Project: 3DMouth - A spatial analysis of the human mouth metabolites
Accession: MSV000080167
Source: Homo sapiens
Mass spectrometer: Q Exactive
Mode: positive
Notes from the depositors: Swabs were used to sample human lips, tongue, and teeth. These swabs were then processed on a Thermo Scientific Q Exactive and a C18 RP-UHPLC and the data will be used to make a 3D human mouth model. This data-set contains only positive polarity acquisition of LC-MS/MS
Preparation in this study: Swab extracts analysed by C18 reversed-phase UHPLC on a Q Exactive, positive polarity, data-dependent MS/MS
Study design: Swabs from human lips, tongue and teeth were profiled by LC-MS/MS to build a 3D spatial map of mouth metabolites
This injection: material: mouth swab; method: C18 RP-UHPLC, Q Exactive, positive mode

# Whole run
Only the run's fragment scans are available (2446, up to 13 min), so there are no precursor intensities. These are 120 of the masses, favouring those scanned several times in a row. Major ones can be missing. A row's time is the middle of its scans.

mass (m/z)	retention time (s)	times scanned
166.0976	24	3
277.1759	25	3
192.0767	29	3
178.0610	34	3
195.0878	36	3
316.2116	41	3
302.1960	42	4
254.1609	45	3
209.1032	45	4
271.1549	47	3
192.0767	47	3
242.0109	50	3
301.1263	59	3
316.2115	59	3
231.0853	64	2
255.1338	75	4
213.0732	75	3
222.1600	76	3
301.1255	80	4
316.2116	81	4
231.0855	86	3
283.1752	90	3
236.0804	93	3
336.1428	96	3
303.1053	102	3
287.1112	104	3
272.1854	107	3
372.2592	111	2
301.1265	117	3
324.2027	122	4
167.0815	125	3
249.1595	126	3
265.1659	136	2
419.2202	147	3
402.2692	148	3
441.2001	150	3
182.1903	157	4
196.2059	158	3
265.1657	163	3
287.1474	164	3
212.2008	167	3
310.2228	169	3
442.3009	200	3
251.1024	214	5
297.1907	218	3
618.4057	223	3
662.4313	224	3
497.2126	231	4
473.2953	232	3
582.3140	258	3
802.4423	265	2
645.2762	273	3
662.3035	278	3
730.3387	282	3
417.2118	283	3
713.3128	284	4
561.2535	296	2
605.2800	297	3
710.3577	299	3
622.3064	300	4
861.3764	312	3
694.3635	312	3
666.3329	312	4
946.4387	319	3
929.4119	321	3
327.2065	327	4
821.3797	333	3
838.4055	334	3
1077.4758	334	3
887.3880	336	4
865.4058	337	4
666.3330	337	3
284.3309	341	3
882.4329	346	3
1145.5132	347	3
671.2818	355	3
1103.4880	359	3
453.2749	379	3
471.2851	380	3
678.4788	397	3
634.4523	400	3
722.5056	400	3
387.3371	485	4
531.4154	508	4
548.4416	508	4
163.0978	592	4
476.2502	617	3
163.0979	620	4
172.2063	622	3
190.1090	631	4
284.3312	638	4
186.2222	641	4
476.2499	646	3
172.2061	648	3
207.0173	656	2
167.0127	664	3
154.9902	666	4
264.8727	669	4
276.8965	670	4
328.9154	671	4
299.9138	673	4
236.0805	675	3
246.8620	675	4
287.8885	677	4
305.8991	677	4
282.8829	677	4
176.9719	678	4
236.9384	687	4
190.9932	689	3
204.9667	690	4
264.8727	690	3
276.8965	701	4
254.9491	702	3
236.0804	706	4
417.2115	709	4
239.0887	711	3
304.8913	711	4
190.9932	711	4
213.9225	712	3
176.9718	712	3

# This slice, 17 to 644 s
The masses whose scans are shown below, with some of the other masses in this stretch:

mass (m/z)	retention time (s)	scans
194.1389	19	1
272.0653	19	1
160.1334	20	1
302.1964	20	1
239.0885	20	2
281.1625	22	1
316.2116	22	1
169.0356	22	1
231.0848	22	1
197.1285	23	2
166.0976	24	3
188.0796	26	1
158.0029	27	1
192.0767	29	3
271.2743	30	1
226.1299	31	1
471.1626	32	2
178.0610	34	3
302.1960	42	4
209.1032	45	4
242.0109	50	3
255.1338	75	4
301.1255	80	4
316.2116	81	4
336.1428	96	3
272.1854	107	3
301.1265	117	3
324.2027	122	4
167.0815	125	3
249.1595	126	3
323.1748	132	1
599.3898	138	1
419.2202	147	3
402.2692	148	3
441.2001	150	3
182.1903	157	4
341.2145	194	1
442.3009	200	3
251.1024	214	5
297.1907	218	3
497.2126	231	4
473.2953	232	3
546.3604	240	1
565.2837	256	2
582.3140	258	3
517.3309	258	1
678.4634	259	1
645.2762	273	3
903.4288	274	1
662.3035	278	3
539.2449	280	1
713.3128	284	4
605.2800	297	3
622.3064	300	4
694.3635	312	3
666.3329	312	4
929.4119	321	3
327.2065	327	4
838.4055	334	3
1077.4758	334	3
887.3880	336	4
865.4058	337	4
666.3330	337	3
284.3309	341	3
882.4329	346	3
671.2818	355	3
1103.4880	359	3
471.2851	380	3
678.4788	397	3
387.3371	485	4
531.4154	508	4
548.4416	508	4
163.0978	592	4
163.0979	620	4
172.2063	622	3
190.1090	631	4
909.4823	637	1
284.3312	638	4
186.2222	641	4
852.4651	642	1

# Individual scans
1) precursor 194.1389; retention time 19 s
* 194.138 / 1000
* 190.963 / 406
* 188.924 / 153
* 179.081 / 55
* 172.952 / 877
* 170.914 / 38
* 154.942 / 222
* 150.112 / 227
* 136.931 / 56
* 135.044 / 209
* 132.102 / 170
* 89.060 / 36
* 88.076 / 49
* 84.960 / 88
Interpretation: Likely formula C8H19NO4 ([M+H]+, ion C8H20NO4+). Much of the strong signal is not assigned to this ion.

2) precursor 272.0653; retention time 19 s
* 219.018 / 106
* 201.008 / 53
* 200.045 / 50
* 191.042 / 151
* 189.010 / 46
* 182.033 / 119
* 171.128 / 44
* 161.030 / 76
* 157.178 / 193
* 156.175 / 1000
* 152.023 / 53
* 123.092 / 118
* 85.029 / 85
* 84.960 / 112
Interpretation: Tentative composition C11H11N3NaO4+. This ion alone may not settle the call. Much of the strong signal is not assigned to this ion.

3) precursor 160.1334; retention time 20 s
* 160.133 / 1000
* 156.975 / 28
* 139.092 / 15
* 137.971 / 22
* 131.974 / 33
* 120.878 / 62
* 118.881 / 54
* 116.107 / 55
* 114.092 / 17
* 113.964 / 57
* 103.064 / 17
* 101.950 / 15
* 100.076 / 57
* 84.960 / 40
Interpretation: Ion formula C8H18NO2+; adduct and structure open.

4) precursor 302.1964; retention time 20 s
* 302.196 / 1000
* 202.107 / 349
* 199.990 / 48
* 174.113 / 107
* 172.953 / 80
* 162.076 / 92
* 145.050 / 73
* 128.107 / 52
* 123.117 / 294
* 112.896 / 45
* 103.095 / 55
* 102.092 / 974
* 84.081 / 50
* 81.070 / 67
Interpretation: Tentatively CC1(C)CC(OC(=O)CCC(=O)O)CC(C)(C)N1CCO or a related isomer (C15H27NO5, [M+H]+). Confidence 0.50.
Assigned peaks:
- 81.070 = C6H9+
- 84.081 = C5H10N+
- 102.092 = C5H12NO+
- 123.117 = C9H15+
- 128.107 = C7H14NO+
- 145.050 = C6H9O4+
- 162.076 = C6H12NO4+
- 174.113 = C8H16NO3+
- 202.107 = C9H16NO4+
- 302.196 = C15H28NO5+ (precursor)

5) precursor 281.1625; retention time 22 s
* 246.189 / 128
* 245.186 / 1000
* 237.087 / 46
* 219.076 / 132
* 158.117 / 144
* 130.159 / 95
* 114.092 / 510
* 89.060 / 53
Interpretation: Mass differences fit HCl to 245.186. Fragments with one fitting formula: 130.159 C8H20N+, 89.060 C4H9O2+. No formula scored well. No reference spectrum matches.

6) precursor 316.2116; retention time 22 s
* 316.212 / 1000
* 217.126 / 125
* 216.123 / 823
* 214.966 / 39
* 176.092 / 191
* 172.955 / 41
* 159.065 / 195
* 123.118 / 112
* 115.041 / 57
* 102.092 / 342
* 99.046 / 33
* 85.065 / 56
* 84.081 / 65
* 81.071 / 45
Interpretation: [M+H]+ of C16H29NO5; best candidate, uncertain: COC(=O)CCC(=O)OCCN1C(C)(C)CC(O)CC1(C)C. Confidence 0.64.
Assigned peaks:
- 81.071 = C6H9+
- 84.081 = C5H10N+
- 85.065 = C5H9O+
- 99.046 = C5H7O2+
- 102.092 = C5H12NO+
- 115.041 = C5H7O3+
- 123.118 = C9H15+
- 159.065 = C7H11O4+
- 176.092 = C7H14NO4+
- 216.123 = C10H18NO4+
- 316.212 = C16H30NO5+ (precursor)
Structure candidates for C16H29NO5 [M+H]+, most likely first:
- COC(=O)CCC(=O)OCCN1C(C)(C)CC(O)CC1(C)C: 0.64
- C=C(CC(=O)OC)OOCCN1C(C)(C)CC(O)CC1(C)C: 0.06
- COC(=O)CCC(=O)OCCN1C(C)(C)CCC(O)C1(C)C: 0.03
- something else: 0.27

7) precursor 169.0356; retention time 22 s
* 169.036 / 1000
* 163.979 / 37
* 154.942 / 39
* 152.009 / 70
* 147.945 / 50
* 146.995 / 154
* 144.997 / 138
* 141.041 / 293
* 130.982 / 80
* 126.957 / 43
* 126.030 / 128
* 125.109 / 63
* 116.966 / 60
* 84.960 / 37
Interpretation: Tentatively Uric acid, O=c1[nH]c(=O)c2[nH]c(O)nc2[nH]1 or a related isomer (C5H4N4O3, [M+H]+).

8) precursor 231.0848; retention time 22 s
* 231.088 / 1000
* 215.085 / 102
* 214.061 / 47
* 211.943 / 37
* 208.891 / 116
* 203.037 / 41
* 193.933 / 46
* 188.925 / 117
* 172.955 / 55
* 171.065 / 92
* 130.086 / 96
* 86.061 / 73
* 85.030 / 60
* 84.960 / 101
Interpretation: Fragments with one fitting formula: 86.061 C4H8NO+. No formula scored well. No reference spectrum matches.

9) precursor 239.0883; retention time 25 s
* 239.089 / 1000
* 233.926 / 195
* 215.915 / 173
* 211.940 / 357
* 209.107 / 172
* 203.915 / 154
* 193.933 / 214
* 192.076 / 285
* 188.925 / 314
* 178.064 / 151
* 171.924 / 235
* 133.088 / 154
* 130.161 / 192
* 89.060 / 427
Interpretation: Tentative composition C10H16NaO5+. This ion alone may not settle the call. Much of the strong signal is not assigned to this ion.

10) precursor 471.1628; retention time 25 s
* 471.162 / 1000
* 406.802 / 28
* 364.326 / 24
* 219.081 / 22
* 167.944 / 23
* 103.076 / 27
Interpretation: Tentative composition C20H32KO10+. This ion alone may not settle the call.

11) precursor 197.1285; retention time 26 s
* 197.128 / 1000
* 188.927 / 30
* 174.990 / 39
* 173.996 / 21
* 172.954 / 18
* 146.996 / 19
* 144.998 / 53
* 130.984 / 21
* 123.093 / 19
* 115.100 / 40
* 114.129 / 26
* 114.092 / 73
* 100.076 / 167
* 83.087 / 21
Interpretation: Tentative composition C10H17N2O2+. Confidence 0.75.
Assigned peaks:
- 83.087 = C6H11+
- 100.076 = C5H10NO+ (loss of C5H7NO)
- 114.092 = C6H12NO+ (loss of C4H5NO)
- 114.129 = C7H16N+ (loss of C3HNO2)
- 123.093 = C7H11N2+ (loss of C3H6O2)
- 197.128 = C10H17N2O2+ (precursor)

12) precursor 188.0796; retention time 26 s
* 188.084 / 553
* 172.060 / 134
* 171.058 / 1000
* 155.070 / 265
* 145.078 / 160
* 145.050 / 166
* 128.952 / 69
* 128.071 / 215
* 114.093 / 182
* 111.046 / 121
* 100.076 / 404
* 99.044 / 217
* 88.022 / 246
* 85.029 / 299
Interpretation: Fragments with one fitting formula: 114.093 C6H12NO+, 111.046 C6H7O2+. No formula scored well. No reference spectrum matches.

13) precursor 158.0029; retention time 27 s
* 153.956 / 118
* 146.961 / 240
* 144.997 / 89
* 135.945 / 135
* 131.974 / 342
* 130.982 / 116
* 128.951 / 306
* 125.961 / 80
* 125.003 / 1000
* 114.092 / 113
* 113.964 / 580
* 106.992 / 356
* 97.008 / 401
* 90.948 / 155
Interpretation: Reads as inorganic or metal-containing ion. Confidence 0.80.

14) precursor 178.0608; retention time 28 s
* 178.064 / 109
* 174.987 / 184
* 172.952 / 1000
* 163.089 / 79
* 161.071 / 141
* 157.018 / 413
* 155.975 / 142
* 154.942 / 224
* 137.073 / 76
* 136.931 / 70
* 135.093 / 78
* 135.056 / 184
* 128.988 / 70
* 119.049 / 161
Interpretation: Likely formula C8H7N3O2 ([M+H]+, ion C8H8N3O2+). Much of the strong signal is not assigned to this ion.

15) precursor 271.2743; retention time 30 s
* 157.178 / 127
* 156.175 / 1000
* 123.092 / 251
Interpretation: Likely formula C16H34N2O ([M+H]+, ion C16H35N2O+). Confidence 0.86. Likely class: Carboxylic acids and derivatives.
Assigned peaks:
- 156.175 = C10H22N+

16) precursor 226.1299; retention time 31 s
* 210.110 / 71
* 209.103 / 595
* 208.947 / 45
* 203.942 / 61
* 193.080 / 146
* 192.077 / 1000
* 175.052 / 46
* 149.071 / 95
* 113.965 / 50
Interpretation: Tentative composition C9H16N5O2+. Much of the strong signal is not assigned to this ion.

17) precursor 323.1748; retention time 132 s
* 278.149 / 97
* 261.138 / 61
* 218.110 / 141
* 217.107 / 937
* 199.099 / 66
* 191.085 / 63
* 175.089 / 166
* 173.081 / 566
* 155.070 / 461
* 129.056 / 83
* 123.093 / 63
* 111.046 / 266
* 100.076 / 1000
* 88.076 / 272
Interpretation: Fragments with one fitting formula: 123.093 C7H11N2+, 111.046 C6H7O2+, 88.076 C4H10NO+. No formula scored well. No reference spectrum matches.

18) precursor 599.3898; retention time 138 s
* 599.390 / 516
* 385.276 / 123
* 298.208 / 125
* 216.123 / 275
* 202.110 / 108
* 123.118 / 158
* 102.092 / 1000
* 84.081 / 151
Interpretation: Fragments with one fitting formula: 123.118 C9H15+, 84.081 C5H10N+. No formula scored well. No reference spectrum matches.

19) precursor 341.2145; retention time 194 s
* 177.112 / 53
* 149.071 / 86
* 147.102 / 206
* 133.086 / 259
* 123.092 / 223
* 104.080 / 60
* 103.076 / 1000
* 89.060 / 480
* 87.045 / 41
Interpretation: Tentatively COCCOCCOCCOCCOCCOCCOCCO or a related isomer (C15H32O8, [M+H]+). Confidence 0.52. Likely class: Organooxygen compounds.
Assigned peaks:
- 87.045 = C4H7O2+
- 89.060 = C4H9O2+
- 103.076 = C5H11O2+
- 147.102 = C7H15O3+
- 177.112 = C8H17O4+
Structure candidates for C15H32O8 [M+H]+, most likely first:
- COCCOCCOCCOCCOCCOCCOCCO: 0.49
- something else: 0.51

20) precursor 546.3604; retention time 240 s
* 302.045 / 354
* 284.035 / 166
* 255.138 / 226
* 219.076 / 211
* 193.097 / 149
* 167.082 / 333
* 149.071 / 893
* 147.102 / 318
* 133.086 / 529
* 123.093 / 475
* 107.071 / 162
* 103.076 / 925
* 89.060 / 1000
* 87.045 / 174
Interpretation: Fragments with one fitting formula: 123.093 C7H11N2+, 107.071 C4H11O3+, 89.060 C4H9O2+, 87.045 C4H7O2+. No formula scored well. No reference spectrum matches.

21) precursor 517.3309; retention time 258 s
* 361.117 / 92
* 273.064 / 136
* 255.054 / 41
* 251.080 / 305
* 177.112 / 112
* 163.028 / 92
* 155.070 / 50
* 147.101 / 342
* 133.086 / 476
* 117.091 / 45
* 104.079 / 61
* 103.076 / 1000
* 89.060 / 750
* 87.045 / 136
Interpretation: Fragments with one fitting formula: 89.060 C4H9O2+, 87.045 C4H7O2+. Ranked ion formulas (unconfirmed): C26H49N2O6S+ 0.25. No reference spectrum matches.

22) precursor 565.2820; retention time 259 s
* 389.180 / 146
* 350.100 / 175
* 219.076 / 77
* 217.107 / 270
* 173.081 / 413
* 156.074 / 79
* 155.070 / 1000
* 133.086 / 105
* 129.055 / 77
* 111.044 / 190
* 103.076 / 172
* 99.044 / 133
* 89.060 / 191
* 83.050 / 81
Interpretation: Tentative composition C26H45O13+. This scan alone may not settle the call. Confidence 0.78.
Assigned peaks:
- 83.050 = C5H7O+
- 89.060 = C4H9O2+
- 99.044 = C5H7O2+
- 103.076 = C5H11O2+
- 111.044 = C6H7O2+
- 129.055 = C6H9O3+
- 217.107 = C10H17O5+
- 389.180 = C18H29O9+

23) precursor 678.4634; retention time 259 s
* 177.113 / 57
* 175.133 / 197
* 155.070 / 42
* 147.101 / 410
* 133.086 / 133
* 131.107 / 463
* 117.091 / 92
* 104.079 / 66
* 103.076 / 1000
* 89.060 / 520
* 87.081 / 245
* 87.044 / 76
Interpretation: Tentative composition C31H68NO14+. Confidence 0.75.
Assigned peaks:
- 87.044 = C4H7O2+
- 87.081 = C5H11O+
- 89.060 = C4H9O2+
- 103.076 = C5H11O2+
- 117.091 = C6H13O2+
- 131.107 = C7H15O2+
- 147.101 = C7H15O3+
- 175.133 = C9H19O3+
- 177.113 = C8H17O4+

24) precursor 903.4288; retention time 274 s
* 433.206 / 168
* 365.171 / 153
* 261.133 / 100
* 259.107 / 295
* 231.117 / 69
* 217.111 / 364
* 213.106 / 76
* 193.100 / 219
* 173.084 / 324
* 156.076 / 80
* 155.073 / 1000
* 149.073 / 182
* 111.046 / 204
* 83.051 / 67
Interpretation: Fragments with one fitting formula: 111.046 C6H7O2+, 83.051 C5H7O+. No formula scored well. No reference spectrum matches.

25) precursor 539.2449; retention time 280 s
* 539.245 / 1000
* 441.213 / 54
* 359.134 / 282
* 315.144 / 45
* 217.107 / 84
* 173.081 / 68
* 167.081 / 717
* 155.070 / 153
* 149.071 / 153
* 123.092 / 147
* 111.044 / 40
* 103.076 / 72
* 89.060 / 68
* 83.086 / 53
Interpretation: Fragments with one fitting formula: 89.060 C4H9O2+, 83.086 C6H11+. No formula scored well. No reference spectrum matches.

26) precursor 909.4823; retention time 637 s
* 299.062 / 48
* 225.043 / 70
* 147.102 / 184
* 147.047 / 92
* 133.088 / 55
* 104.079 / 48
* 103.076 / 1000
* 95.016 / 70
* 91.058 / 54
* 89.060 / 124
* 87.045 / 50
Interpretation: Fragments with one fitting formula: 89.060 C4H9O2+, 87.045 C4H7O2+. No formula scored well. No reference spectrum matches.

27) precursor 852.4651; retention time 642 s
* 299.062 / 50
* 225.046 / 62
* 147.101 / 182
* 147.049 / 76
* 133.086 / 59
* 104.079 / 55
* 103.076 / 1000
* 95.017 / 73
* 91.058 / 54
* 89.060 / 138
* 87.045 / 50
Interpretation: Fragments with one fitting formula: 89.060 C4H9O2+, 87.045 C4H7O2+. No formula scored well. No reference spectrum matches.

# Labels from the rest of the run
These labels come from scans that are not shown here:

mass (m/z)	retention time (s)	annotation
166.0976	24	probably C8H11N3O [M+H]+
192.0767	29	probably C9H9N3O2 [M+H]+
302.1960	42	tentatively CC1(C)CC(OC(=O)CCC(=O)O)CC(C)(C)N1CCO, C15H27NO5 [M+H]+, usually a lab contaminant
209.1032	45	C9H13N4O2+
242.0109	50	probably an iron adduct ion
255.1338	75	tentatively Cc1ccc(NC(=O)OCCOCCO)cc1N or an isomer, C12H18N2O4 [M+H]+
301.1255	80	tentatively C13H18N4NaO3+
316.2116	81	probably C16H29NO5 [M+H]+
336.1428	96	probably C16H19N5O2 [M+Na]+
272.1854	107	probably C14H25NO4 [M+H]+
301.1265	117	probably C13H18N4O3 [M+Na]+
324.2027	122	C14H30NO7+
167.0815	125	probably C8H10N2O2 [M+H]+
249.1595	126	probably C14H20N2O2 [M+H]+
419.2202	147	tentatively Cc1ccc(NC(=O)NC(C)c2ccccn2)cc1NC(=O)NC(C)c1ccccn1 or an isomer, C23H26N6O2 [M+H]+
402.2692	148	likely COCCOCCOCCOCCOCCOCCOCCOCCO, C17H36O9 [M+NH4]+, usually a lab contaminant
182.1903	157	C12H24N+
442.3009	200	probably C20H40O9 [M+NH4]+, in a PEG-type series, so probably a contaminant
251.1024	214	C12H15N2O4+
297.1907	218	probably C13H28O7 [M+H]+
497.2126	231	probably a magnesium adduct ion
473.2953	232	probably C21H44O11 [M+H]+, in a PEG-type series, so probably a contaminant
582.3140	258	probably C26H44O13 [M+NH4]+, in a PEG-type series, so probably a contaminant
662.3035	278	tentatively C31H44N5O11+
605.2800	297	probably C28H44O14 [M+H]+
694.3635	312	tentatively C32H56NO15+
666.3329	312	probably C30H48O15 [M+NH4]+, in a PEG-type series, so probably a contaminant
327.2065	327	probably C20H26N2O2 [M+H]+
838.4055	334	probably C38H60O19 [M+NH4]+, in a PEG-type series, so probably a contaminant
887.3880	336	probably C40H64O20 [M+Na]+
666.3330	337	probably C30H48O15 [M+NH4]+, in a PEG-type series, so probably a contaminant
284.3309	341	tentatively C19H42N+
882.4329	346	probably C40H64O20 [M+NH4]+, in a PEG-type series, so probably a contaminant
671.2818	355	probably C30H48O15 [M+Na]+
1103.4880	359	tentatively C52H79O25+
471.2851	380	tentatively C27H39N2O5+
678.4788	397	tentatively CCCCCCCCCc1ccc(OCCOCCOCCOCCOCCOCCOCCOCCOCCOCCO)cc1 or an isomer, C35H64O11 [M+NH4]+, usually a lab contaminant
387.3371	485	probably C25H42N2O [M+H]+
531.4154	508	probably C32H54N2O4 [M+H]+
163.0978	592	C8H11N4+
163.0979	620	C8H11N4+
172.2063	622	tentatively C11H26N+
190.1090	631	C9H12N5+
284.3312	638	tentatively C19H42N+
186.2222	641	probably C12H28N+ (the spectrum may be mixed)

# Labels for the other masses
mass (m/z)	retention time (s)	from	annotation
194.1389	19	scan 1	probably C8H19NO4 [M+H]+ (the spectrum may be mixed)
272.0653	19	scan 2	tentatively C11H11N3NaO4+ (the spectrum may be mixed)
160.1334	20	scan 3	probably C8H18NO2+
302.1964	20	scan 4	tentatively CC1(C)CC(OC(=O)CCC(=O)O)CC(C)(C)N1CCO or an isomer, C15H27NO5 [M+H]+, usually a lab contaminant
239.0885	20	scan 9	tentatively C10H16NaO5+ (the spectrum may be mixed)
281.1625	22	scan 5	unknown
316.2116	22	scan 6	tentatively COC(=O)CCC(=O)OCCN1C(C)(C)CC(O)CC1(C)C, C16H29NO5 [M+H]+, usually a lab contaminant
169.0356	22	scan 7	tentatively Uric acid or an isomer, C5H4N4O3 [M+H]+
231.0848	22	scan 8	unknown
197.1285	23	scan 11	tentatively C10H17N2O2+
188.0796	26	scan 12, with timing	probably [M+Na]+ of the molecule that gives 166.0976 (C8H11N3O)
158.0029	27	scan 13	probably an inorganic or metal-containing ion
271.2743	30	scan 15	probably C16H34N2O [M+H]+
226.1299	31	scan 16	tentatively C9H16N5O2+ (the spectrum may be mixed)
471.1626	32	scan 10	tentatively C20H32KO10+
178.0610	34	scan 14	probably C8H7N3O2 [M+H]+ (the spectrum may be mixed)
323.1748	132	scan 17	unknown
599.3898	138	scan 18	unknown
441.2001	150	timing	probably [M+Na]+ of the molecule that gives 419.2202 (C23H26N6O2)
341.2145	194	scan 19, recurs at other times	tentatively COCCOCCOCCOCCOCCOCCOCCO or an isomer, C15H32O8 [M+H]+, usually a lab contaminant (perhaps background, or a peak's tail)
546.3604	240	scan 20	unknown
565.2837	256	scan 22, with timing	probably [M+H]+ of the molecule that gives 582.3140 (C26H44O13), in a PEG-type series, so probably a contaminant
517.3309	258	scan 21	unknown
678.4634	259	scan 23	tentatively C31H68NO14+
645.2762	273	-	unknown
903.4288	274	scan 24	unknown
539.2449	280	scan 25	unknown
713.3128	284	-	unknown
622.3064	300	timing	probably [M+NH4]+ of the molecule that gives 605.2800 (C28H44O14)
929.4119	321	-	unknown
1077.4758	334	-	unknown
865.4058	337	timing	probably [M+H]+ of the molecule that gives 887.3880 (C40H64O20)
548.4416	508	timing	probably [M+NH4]+ of the molecule that gives 531.4154 (C32H54N2O4)
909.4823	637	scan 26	unknown
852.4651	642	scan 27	unknown

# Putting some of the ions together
- At 24 s, 2 masses probably come from one molecule, C8H11N3O: 166.0976 [M+H]+ and 188.0796 [M+Na]+.
- At 147 s, 2 masses probably come from one molecule, tentatively Cc1ccc(NC(=O)NC(C)c2ccccn2)cc1NC(=O)NC(C)c1ccccn1 or an isomer (C23H26N6O2): 419.2202 [M+H]+ and 441.2001 [M+Na]+.
- At 258 s, 2 masses probably come from one molecule, C26H44O13, in a PEG-type series, so probably a contaminant: 582.3140 [M+NH4]+ and 565.2837 [M+H]+.
- At 297 s, 2 masses probably come from one molecule, C28H44O14: 605.2800 [M+H]+ and 622.3064 [M+NH4]+.
- At 336 s, 2 masses probably come from one molecule, C40H64O20: 887.3880 [M+Na]+ and 865.4058 [M+H]+.
- At 508 s, 2 masses probably come from one molecule, C32H54N2O4: 531.4154 [M+H]+ and 548.4416 [M+NH4]+.